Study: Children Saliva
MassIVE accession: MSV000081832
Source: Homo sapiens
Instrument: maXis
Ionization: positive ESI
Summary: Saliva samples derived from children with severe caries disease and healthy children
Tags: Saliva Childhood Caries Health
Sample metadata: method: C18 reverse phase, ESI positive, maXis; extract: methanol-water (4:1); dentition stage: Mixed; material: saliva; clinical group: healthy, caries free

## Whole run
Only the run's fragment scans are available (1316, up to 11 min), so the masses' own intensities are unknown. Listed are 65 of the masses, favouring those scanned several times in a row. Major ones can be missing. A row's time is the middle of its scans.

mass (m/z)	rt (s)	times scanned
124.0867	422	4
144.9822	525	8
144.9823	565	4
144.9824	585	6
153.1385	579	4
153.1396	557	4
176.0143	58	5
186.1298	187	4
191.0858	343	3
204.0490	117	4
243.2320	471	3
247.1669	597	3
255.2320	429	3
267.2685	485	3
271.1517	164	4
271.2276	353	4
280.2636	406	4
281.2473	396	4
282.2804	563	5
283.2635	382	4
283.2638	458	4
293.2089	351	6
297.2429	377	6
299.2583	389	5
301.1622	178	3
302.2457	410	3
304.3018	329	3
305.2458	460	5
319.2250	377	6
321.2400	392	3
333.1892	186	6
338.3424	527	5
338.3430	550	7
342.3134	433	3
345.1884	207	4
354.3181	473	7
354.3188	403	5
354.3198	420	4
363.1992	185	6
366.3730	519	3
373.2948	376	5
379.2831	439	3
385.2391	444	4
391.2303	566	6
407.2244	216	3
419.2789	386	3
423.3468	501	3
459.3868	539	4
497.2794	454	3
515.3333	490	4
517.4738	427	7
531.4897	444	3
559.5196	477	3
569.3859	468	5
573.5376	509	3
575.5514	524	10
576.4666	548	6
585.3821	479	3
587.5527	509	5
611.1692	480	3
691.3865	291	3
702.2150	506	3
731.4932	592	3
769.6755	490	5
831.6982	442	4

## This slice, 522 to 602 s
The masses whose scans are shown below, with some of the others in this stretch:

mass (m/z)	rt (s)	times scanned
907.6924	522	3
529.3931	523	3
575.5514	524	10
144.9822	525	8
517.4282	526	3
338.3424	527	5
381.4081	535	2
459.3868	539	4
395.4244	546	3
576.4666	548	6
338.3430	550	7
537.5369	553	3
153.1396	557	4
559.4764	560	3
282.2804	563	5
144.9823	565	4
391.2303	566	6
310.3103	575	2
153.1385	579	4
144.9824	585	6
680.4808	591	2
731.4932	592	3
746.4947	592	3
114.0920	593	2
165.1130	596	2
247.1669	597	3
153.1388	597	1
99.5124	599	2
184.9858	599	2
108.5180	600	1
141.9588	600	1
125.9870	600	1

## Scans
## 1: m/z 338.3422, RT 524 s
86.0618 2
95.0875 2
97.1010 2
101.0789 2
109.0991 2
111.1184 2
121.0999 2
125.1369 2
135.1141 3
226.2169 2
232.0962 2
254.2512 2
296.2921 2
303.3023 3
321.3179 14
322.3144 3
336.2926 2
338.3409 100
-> Tentative composition C22H44NO+. This scan alone may not settle the call.

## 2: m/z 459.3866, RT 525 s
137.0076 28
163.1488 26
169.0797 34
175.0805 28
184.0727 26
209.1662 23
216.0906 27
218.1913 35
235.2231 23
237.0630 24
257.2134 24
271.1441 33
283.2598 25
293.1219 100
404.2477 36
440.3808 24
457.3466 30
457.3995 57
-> Low-mass fragments fit 163.1488 C12H19+.

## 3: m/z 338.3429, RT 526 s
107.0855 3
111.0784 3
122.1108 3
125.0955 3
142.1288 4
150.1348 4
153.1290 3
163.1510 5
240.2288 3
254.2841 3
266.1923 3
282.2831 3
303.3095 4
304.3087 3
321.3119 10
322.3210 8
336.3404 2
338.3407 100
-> Tentative composition C22H44NO+.

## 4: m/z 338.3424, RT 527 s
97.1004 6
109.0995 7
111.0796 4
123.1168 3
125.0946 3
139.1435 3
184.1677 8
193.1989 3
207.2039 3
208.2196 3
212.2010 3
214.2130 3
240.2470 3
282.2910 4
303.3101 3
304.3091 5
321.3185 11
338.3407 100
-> Ion formula C22H44NO+; adduct and structure open. This scan alone may not settle the call.

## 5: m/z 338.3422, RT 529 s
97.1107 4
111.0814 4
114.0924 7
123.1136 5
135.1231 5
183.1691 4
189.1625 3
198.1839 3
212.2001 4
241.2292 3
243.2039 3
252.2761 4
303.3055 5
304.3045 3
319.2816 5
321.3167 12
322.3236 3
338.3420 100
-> Tentatively the lipid FA 22:1 amide (C22H43NO, [M+H]+).

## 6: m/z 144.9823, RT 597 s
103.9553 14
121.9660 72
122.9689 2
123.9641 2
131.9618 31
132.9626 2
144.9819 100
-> Tentative composition C2H7ClO3P+. This scan alone may not settle the call. Much of the strong signal is not assigned to this ion.

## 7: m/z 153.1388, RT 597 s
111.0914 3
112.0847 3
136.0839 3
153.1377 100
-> Ion formula C9H17N2+; adduct and structure open.

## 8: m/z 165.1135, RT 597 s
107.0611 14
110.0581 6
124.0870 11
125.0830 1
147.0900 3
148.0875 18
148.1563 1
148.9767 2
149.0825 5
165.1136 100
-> Ion formula C8H13N4+; adduct and structure open.
Peak formulas, by exact mass:
107.0611: C6H7N2+ loss of C2H6N2
110.0581: C4H6N4+•
124.0870: C6H10N3+ loss of C2H3N
125.0830: C5H9N4+ loss of C3H4
148.0875: C8H10N3+ loss of NH3
149.0825: C7H9N4+ loss of CH4
165.1136: C8H13N4+ precursor

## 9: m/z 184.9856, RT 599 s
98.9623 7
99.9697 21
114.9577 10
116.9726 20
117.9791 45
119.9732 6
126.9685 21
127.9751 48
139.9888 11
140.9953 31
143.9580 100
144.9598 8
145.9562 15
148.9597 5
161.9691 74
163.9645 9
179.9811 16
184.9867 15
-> Reads as inorganic or metal-containing ion.

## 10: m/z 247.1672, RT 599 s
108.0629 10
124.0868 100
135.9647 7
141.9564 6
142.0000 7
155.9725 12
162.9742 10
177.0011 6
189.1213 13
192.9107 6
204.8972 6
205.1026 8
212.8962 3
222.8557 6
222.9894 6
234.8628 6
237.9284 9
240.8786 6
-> Tentative composition C12H19N6+. This scan alone may not settle the call.
Peak formulas, by exact mass:
124.0868: C6H10N3+

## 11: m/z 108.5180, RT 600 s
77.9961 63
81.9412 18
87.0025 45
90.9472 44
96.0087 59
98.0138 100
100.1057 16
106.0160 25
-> Reads as inorganic or metal-containing ion. This scan alone may not settle the call.

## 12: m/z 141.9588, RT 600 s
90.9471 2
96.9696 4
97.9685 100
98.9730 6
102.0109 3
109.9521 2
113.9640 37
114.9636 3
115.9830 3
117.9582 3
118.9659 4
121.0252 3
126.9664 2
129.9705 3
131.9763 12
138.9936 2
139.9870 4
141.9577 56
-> Reads as inorganic or metal-containing ion.

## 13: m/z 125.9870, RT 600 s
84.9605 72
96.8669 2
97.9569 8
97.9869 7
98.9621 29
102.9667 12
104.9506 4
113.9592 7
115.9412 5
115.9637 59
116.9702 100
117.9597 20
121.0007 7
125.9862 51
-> Reads as inorganic or metal-containing ion.

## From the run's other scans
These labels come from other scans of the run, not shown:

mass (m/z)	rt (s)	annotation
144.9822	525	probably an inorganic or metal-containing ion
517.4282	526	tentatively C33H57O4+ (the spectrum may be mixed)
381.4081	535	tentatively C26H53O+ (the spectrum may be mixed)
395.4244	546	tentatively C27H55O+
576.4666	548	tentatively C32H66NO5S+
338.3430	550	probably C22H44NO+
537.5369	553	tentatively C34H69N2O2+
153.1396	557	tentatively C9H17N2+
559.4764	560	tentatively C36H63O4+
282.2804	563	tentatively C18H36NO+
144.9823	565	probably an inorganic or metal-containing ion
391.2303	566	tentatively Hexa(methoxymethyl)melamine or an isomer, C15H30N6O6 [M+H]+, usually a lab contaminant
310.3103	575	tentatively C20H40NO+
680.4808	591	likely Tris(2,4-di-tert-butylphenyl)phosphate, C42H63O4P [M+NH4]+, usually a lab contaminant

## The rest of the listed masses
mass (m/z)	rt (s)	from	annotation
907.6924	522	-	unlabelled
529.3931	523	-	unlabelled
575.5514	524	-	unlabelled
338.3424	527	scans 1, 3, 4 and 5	tentatively FA 22:1 amide, C22H43NO [M+H]+, usually a lab contaminant
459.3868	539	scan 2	unlabelled
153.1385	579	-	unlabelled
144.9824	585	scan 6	tentatively C2H7ClO3P+ (the spectrum may be mixed)
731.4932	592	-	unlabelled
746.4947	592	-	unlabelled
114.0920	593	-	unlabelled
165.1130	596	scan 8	C8H13N4+
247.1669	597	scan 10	tentatively C12H19N6+
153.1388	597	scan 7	probably C9H17N2+
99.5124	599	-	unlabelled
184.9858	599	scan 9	probably an inorganic or metal-containing ion
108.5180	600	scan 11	probably an inorganic or metal-containing ion
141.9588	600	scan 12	probably an inorganic or metal-containing ion
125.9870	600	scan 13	probably an inorganic or metal-containing ion